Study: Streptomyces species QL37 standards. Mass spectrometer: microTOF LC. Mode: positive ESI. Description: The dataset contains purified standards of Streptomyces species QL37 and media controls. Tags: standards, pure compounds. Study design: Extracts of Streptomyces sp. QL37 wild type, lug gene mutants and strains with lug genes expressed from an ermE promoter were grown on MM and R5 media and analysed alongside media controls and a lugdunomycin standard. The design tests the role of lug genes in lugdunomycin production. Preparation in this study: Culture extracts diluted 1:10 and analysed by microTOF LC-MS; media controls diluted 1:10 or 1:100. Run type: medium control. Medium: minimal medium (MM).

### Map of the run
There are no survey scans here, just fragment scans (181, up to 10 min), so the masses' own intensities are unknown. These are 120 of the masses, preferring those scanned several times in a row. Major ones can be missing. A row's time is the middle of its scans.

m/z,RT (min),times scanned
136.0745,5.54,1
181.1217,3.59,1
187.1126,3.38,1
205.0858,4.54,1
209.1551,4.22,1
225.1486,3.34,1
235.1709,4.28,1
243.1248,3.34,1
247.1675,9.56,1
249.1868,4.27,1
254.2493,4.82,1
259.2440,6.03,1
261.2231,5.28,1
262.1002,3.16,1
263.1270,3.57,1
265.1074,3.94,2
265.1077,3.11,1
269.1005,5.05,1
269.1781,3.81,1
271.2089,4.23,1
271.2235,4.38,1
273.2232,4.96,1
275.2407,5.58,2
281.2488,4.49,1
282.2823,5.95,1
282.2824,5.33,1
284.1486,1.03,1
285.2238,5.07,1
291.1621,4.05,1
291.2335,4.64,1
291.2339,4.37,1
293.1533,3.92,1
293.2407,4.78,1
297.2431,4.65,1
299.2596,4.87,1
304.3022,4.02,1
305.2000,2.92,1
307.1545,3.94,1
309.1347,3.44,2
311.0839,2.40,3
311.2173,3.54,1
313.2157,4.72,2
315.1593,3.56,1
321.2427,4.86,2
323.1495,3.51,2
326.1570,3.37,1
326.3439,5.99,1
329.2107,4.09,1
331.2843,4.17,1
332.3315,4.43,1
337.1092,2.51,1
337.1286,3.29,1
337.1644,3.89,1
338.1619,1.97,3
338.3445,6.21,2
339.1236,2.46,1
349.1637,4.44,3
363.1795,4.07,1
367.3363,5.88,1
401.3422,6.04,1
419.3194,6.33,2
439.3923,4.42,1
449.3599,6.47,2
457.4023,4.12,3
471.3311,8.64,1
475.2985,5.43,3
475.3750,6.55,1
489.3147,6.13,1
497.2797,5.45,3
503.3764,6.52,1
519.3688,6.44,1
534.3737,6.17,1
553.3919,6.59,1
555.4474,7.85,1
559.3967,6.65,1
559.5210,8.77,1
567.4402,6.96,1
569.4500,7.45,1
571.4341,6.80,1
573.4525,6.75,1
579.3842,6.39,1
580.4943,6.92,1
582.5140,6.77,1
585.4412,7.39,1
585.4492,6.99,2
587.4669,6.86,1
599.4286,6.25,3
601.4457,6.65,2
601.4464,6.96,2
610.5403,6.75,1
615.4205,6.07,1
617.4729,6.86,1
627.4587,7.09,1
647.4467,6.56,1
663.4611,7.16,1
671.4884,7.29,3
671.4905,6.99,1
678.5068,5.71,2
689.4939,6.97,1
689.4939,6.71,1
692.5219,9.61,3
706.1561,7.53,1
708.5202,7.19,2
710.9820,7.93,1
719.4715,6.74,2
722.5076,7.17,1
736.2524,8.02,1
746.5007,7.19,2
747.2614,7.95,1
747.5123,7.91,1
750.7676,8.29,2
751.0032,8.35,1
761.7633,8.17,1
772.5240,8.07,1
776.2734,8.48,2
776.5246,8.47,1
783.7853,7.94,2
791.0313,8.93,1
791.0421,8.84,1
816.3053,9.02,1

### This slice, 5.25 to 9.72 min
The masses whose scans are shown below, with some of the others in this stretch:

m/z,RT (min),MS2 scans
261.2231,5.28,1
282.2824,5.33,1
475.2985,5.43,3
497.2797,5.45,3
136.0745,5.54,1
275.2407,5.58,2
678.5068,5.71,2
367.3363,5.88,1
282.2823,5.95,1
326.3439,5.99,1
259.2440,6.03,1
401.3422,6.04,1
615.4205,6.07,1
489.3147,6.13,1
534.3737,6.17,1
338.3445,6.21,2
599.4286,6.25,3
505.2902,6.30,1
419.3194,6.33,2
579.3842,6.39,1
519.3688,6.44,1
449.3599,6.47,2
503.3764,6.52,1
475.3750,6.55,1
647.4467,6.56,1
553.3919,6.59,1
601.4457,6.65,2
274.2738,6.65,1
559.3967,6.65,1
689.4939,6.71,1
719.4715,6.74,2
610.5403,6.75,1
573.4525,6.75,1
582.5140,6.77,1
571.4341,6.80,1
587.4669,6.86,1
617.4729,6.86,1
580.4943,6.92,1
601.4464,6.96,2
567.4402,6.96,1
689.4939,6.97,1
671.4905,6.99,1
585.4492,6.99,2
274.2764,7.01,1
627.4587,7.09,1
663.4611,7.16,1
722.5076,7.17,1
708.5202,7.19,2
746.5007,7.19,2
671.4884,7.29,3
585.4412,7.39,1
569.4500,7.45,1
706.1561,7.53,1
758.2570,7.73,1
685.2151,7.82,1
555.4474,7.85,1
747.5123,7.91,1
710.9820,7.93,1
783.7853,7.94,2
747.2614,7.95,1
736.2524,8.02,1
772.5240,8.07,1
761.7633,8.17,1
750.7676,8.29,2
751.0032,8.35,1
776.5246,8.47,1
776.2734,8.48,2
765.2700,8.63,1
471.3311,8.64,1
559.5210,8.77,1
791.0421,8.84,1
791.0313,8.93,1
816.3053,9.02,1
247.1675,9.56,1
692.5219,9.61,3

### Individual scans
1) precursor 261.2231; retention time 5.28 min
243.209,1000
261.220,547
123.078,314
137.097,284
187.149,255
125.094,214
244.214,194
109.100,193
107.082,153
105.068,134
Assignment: Ion formula C18H29O+; adduct and structure open.

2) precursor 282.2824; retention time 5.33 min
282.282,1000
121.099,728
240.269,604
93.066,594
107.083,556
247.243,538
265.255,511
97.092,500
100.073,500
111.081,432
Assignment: Ion formula C18H36NO+; adduct and structure open. This scan alone may not settle the call. Much of the strong signal is not assigned to this ion.

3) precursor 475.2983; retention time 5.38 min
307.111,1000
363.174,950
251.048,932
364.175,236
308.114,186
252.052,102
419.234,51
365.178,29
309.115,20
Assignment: Tentatively bis(2,4-ditert-butylphenyl) hydrogen phosphate, CC(C)(C)c1ccc(OP(=O)(O)Oc2ccc(C(C)(C)C)cc2C(C)(C)C)c(C(C)(C)C)c1 (C28H43O4P, [M+H]+). Class: Organic phosphoric acids and derivatives.
Ranked candidates for C28H43O4P [M+H]+: bis(2,4-ditert-butylphenyl) hydrogen phosphate, CC(C)(C)c1ccc(OP(=O)(O)Oc2ccc(C(C)(C)C)cc2C(C)(C)C)c(C(C)(C)C)c1 57%; something else 43%
Fragment ions: 307.111 = C16H20O4P+; 363.174 = C20H28O4P+; 419.234 = C24H36O4P+ (loss of C4H8)

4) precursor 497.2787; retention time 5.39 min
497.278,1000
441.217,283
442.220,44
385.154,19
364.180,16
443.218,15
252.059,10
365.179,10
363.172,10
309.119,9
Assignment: Comes out with scan 3, and together they fit one molecule, C28H43O4P, as [M+H]+ there and [M+Na]+ here. Tentatively bis(2,4-ditert-butylphenyl) hydrogen phosphate, CC(C)(C)c1ccc(OP(=O)(O)Oc2ccc(C(C)(C)C)cc2C(C)(C)C)c(C(C)(C)C)c1 (C28H43O4P, [M+Na]+). Class: Organic phosphoric acids and derivatives. This ion alone may not settle the call.
Fragment ions: 385.154 = C20H27NaO4P+; 441.217 = C24H35NaO4P+ (loss of C4H8); 497.278 = precursor

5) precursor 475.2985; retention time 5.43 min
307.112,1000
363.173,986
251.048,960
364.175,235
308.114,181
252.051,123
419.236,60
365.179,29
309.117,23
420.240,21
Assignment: Tentatively bis(2,4-ditert-butylphenyl) hydrogen phosphate, CC(C)(C)c1ccc(OP(=O)(O)Oc2ccc(C(C)(C)C)cc2C(C)(C)C)c(C(C)(C)C)c1 (C28H43O4P, [M+H]+). Class: Organic phosphoric acids and derivatives.
Ranked candidates for C28H43O4P [M+H]+: bis(2,4-ditert-butylphenyl) hydrogen phosphate, CC(C)(C)c1ccc(OP(=O)(O)Oc2ccc(C(C)(C)C)cc2C(C)(C)C)c(C(C)(C)C)c1 57%; something else 43%
Fragment ions: 307.112 = C16H20O4P+; 363.173 = C20H28O4P+; 419.236 = C24H36O4P+ (loss of C4H8)

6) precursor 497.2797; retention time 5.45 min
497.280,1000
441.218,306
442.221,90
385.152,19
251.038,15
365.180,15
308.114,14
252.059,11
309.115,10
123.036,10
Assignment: Appears at about the same time as scan 3, and the two masses fit one molecule, C28H43O4P, as [M+H]+ there and [M+Na]+ here. Tentatively bis(2,4-ditert-butylphenyl) hydrogen phosphate, CC(C)(C)c1ccc(OP(=O)(O)Oc2ccc(C(C)(C)C)cc2C(C)(C)C)c(C(C)(C)C)c1 (C28H43O4P, [M+Na]+). Class: Organic phosphoric acids and derivatives. This ion alone may not settle the call.
Fragment ions: 385.152 = C20H27NaO4P+; 441.218 = C24H35NaO4P+ (loss of C4H8); 497.280 = precursor

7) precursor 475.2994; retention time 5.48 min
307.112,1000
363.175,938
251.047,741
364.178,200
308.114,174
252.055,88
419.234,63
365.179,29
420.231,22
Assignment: Tentatively bis(2,4-ditert-butylphenyl) hydrogen phosphate, CC(C)(C)c1ccc(OP(=O)(O)Oc2ccc(C(C)(C)C)cc2C(C)(C)C)c(C(C)(C)C)c1 (C28H43O4P, [M+H]+). Class: Organic phosphoric acids and derivatives.
Ranked candidates for C28H43O4P [M+H]+: bis(2,4-ditert-butylphenyl) hydrogen phosphate, CC(C)(C)c1ccc(OP(=O)(O)Oc2ccc(C(C)(C)C)cc2C(C)(C)C)c(C(C)(C)C)c1 58%; something else 42%
Fragment ions: 307.112 = C16H20O4P+; 363.175 = C20H28O4P+; 419.234 = C24H36O4P+ (loss of C4H8)

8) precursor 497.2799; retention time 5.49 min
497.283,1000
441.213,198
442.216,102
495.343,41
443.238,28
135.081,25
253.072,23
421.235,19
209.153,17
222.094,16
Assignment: Appears at about the same time as scan 3, and the two masses fit one molecule, C28H43O4P, as [M+H]+ there and [M+Na]+ here. Tentatively bis(2,4-ditert-butylphenyl) hydrogen phosphate, CC(C)(C)c1ccc(OP(=O)(O)Oc2ccc(C(C)(C)C)cc2C(C)(C)C)c(C(C)(C)C)c1 (C28H43O4P, [M+Na]+). Class: Organic phosphoric acids and derivatives. This ion alone may not settle the call.
Fragment ions: 135.081 = C9H11O+; 441.213 = C24H35NaO4P+ (loss of C4H8); 497.283 = precursor

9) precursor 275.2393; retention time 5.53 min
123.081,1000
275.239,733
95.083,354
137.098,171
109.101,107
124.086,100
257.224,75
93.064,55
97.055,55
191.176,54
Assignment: Likely formula C19H30O ([M+H]+, ion C19H31O+). Class: Prenol lipids.
Ranked candidates for C19H30O [M+H]+: C=C1C(=O)CCC2C1(C)CCC1C(C)(C)CCCC12C 17%; CCC1=C2CCC3C(C)(C)CCCC3(C)C2CCC1=O 8%; CC(=O)C1=CC2(C)CCC3C(C)(C)CCCC3(C)C2C1 4%; CC(C)C1CCC2(C)CC3=CC(=O)CC3C(C)CCC12 4%; something else 67%
Fragment ions: 109.101 = C8H13+; 123.081 = C8H11O+; 137.098 = C9H13O+; 257.224 = C19H29+ (loss of H2O); 275.239 = precursor

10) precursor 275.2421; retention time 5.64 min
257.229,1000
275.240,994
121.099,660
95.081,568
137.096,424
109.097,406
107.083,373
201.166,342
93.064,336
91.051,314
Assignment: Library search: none. No formula scored well. Losses from the precursor: H2O to 257.229.

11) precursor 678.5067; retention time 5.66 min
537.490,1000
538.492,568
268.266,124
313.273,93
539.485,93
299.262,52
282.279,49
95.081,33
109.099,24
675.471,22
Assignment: Level 3: PE 31:0 | C36H72NO8P | [M+H]+.
Fragment ions: 268.266 = C17H34NO+; 282.279 = C18H36NO+; 313.273 = C19H37O3+; 537.490 = C34H65O4+

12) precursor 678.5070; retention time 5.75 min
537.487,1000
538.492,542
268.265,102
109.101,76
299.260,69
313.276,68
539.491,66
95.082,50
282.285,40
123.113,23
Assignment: Fragments are those of a phosphatidylethanolamine. Mass fits PE 31:0, C36H72NO8P, as [M+H]+.
Fragment ions: 109.101 = C8H13+; 268.265 = C17H34NO+; 299.260 = C18H35O3+; 537.487 = C34H65O4+

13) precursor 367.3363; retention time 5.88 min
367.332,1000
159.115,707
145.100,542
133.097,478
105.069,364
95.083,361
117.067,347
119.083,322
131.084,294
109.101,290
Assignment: Ion formula probably C27H43+.

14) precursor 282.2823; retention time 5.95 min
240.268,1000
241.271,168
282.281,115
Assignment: Ion formula probably C18H36NO+.
Fragment ions: 240.268 = C16H34N+ (loss of C2H2O); 282.281 = precursor

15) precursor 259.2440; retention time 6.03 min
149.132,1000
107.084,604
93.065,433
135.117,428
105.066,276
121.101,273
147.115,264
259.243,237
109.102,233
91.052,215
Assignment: Ion formula C19H31+; adduct and structure open.
Fragment ions: 91.052 = C7H7+; 107.084 = C8H11+; 109.102 = C8H13+; 121.101 = C9H13+; 135.117 = C10H15+; 149.132 = C11H17+; 259.243 = precursor

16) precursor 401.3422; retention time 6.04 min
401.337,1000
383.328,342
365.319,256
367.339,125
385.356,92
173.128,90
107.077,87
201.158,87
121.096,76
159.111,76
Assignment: Ion formula C27H45O2+; adduct and structure open.

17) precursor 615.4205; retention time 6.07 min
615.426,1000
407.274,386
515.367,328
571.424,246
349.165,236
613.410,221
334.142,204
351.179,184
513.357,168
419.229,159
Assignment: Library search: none. No formula scored well. Losses from the precursor: CO2 to 571.424.

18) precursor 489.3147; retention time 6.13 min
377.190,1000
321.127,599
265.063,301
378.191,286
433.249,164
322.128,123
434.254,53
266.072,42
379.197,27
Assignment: Likely formula C29H45O4P ([M+H]+, ion C29H46O4P+). Class: Organic phosphoric acids and derivatives.
Fragment ions: 321.127 = C17H22O4P+; 377.190 = C21H30O4P+; 433.249 = C25H38O4P+ (loss of C4H8)

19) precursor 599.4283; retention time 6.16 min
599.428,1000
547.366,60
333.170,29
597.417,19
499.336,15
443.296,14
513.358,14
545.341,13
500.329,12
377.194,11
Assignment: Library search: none. No formula scored well.

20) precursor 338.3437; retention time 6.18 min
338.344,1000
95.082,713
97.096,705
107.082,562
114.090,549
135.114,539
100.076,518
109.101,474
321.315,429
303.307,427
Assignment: Ion formula C22H44NO+; adduct and structure open. This scan alone may not settle the call. Much of the strong signal is not assigned to this ion.

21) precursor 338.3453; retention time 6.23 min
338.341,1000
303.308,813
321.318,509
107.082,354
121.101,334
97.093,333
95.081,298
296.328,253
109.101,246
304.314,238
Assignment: A weak lead: FA 22:1 amide, C22H43NO, [M+H]+.
Fragment ions: 109.101 = C8H13+; 121.101 = C9H13+; 296.328 = C20H42N+ (loss of C2H2O); 303.308 = C22H39+ (loss of H2O + NH3); 321.318 = C22H41O+ (loss of NH3); 338.341 = precursor

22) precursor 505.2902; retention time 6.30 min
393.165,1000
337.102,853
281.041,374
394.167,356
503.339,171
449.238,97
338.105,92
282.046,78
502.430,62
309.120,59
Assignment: Ion formula probably C29H46O3PS+. This scan alone may not settle the call.
Ranked candidates for C29H45O3PS [M+H]+: CSP(=O)(Oc1ccc(C(C)(C)C)cc1C(C)(C)C)Oc1ccc(C(C)(C)C)cc1C(C)(C)C (in silico) 10%; something else 90%
Fragment ions: 281.041 = C13H14O3PS+; 337.102 = C17H22O3PS+; 393.165 = C21H30O3PS+

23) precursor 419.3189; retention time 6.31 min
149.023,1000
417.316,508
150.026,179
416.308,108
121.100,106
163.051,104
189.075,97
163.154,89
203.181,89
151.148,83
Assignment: Likely formula C26H42O4 ([M+H]+, ion C26H43O4+). Class: Benzene and substituted derivatives. This scan alone may not settle the call.
Fragment ions: 121.100 = C9H13+; 149.023 = C8H5O3+; 151.148 = C11H19+; 203.181 = C15H23+

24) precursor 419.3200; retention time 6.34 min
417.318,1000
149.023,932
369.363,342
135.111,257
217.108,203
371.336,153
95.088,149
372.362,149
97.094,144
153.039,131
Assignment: Ion formula probably C26H43O4+. This scan alone may not settle the call.

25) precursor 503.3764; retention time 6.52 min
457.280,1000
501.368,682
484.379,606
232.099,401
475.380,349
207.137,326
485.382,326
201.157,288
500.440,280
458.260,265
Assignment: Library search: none. No formula scored well. Losses from the precursor: CO to 475.380.

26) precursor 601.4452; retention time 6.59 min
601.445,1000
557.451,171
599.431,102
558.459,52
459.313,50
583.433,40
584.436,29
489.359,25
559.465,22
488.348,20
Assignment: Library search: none. No formula scored well. Losses from the precursor: H2O to 583.433, CO2 to 557.451.

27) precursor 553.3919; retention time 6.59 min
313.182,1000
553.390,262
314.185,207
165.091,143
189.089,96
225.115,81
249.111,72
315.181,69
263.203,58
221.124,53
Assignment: Ion formula probably C30H58NaO5S+.
Ranked candidates for C30H58O5S [M+Na]+: Didodecyl 3,3'-sulphinylbispropionate, CCCCCCCCCCCCOC(=O)CC[S+]([O-])CCC(=O)OCCCCCCCCCCCC 35%; something else 65%
Fragment ions: 165.091 = C10H13O2+; 225.115 = C9H21O4S+; 553.390 = precursor

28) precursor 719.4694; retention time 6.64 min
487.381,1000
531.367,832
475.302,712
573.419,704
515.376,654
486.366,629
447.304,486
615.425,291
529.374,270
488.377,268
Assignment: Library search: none. Tentative formulas, best first: C41H68O8P+, score 0.29.

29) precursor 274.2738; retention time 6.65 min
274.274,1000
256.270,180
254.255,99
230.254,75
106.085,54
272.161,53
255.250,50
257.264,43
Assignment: Ion formula probably C16H36NO2+. This scan alone may not settle the call.

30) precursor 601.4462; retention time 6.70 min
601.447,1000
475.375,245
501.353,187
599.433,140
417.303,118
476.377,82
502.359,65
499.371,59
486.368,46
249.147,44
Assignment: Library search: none. Tentative formulas, best first: C32H61N2O8+, score 0.22.

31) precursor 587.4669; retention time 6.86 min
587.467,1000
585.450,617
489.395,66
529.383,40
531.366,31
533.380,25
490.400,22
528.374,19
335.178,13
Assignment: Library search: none. Tentative formulas, best first: C32H63N2O7+, score 0.14.

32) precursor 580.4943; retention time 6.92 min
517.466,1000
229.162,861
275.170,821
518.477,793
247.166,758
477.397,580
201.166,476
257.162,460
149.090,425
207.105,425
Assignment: Ion formula C35H66NO5+; adduct and structure open. This scan alone may not settle the call.

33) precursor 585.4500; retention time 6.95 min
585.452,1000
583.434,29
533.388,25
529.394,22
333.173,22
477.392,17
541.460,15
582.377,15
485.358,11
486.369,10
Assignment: Ion formula probably C35H62NaO5+. This ion alone may not settle the call.

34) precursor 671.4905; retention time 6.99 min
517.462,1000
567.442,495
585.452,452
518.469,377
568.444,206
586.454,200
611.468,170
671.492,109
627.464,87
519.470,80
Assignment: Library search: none. Tentative formulas, best first: C41H67O7+, score 0.33. Losses from the precursor: C2H4O2 to 611.468.

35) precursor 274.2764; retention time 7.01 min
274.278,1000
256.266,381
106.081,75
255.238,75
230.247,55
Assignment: Likely formula C16H35NO2 ([M+H]+, ion C16H36NO2+). This scan alone may not settle the call.
Ranked candidates: Lauryldiethanolamine, CCCCCCCCCCCCN(CCO)CCO as [M+H]+ 29%; Palmitic acid, CCCCCCCCCCCCCCCC(=O)O as [M+NH4]+ 6%; something else 65%
Fragment ions: 230.247 = C14H32NO+ (loss of C2H4O); 256.266 = C16H34NO+ (loss of H2O)

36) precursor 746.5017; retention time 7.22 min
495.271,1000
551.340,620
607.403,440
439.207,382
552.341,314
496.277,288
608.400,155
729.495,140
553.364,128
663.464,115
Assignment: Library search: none. Tentative formulas, best first: C39H73NO10P+, score 0.23; C46H68NO7+, score 0.11.

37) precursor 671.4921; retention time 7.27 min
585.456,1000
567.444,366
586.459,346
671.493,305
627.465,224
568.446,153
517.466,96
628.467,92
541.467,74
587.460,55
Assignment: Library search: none. Tentative formulas, best first: C41H67O7+, score 0.17.

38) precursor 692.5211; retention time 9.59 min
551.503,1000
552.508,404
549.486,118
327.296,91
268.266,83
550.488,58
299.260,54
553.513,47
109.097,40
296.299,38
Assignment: Ion formula C37H75NO8P+; adduct and structure open. Class: Glycerophospholipids.
Fragment ions: 268.266 = C17H34NO+; 299.260 = C18H35O3+; 551.503 = C35H67O4+

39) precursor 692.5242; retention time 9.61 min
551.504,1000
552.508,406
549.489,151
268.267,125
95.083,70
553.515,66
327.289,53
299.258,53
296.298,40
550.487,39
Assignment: Level 3: PE 32:0 | C37H74NO8P | [M+H]+.
Fragment ions: 299.258 = C18H35O3+; 327.289 = C20H39O3+; 549.489 = C35H65O4+; 551.504 = C35H67O4+

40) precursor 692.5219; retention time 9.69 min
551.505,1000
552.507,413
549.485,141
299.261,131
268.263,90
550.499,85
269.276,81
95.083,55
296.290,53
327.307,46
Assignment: PE 32:0, C37H74NO8P, [M+H]+; phosphatidylethanolamine by its class-specific fragments.
Fragment ions: 268.263 = C17H34NO+; 327.307 = C24H39+; 550.499 = C31H69NO4P+; 551.505 = C35H67O4+

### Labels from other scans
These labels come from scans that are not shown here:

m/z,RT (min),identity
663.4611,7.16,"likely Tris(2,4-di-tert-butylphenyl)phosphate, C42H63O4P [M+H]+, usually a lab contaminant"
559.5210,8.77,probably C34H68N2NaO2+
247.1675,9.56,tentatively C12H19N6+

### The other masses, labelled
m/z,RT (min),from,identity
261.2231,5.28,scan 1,probably C18H29O+
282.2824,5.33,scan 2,probably C18H36NO+ (the spectrum may be mixed)
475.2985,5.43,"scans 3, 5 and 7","tentatively bis(2,4-ditert-butylphenyl) hydrogen phosphate, C28H43O4P [M+H]+, usually a lab contaminant"
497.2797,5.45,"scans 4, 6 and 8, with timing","probably [M+Na]+ of the molecule that gives 475.2985 (C28H43O4P), usually a lab contaminant"
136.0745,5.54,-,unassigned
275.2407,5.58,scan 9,probably C19H30O [M+H]+
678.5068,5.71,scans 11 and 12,"PE 31:0, C36H72NO8P [M+H]+"
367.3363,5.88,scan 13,tentatively C27H43+
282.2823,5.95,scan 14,tentatively C18H36NO+
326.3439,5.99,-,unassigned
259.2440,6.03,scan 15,C19H31+
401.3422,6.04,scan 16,probably C27H45O2+
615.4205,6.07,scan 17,unassigned
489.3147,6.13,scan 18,probably C29H45O4P [M+H]+
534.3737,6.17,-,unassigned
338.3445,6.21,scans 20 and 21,"tentatively FA 22:1 amide, C22H43NO [M+H]+, usually a lab contaminant"
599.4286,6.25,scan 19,unassigned
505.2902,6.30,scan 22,tentatively C29H46O3PS+
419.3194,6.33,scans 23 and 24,probably C26H42O4 [M+H]+
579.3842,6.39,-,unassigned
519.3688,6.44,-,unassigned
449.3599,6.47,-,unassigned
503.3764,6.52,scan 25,unassigned
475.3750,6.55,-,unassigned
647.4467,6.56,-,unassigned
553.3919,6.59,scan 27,tentatively C30H58NaO5S+
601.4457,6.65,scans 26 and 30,unassigned
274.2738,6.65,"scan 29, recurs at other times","tentatively C16H36NO2+ (perhaps background, or a peak's tail)"
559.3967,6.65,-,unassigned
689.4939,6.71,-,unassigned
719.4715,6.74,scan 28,unassigned
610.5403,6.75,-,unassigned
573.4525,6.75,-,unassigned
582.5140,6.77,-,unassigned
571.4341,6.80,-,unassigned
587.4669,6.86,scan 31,unassigned
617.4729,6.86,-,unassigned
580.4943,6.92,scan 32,probably C35H66NO5+
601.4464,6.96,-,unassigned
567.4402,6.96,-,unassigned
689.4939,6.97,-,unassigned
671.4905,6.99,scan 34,unassigned
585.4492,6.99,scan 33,tentatively C35H62NaO5+
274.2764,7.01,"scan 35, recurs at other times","probably C16H35NO2 [M+H]+ (perhaps background, or a peak's tail)"
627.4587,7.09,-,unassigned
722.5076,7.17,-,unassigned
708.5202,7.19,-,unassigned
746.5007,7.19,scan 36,unassigned
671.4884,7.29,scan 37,unassigned
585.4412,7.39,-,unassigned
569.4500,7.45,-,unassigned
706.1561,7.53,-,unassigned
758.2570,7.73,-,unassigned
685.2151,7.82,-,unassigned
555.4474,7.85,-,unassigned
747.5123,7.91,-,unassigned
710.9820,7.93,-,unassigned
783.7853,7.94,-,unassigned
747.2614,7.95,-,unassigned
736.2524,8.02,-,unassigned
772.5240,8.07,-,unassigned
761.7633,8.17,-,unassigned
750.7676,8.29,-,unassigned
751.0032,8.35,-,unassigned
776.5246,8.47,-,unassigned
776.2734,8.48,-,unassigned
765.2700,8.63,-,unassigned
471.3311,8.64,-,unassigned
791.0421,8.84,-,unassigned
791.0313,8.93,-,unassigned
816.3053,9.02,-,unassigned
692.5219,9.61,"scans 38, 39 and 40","PE 32:0, C37H74NO8P [M+H]+"

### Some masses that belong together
- At 5.43 min, 2 masses probably come from one molecule, tentatively bis(2,4-ditert-butylphenyl) hydrogen phosphate (C28H43O4P), usually a lab contaminant: 475.2985 [M+H]+ and 497.2797 [M+Na]+.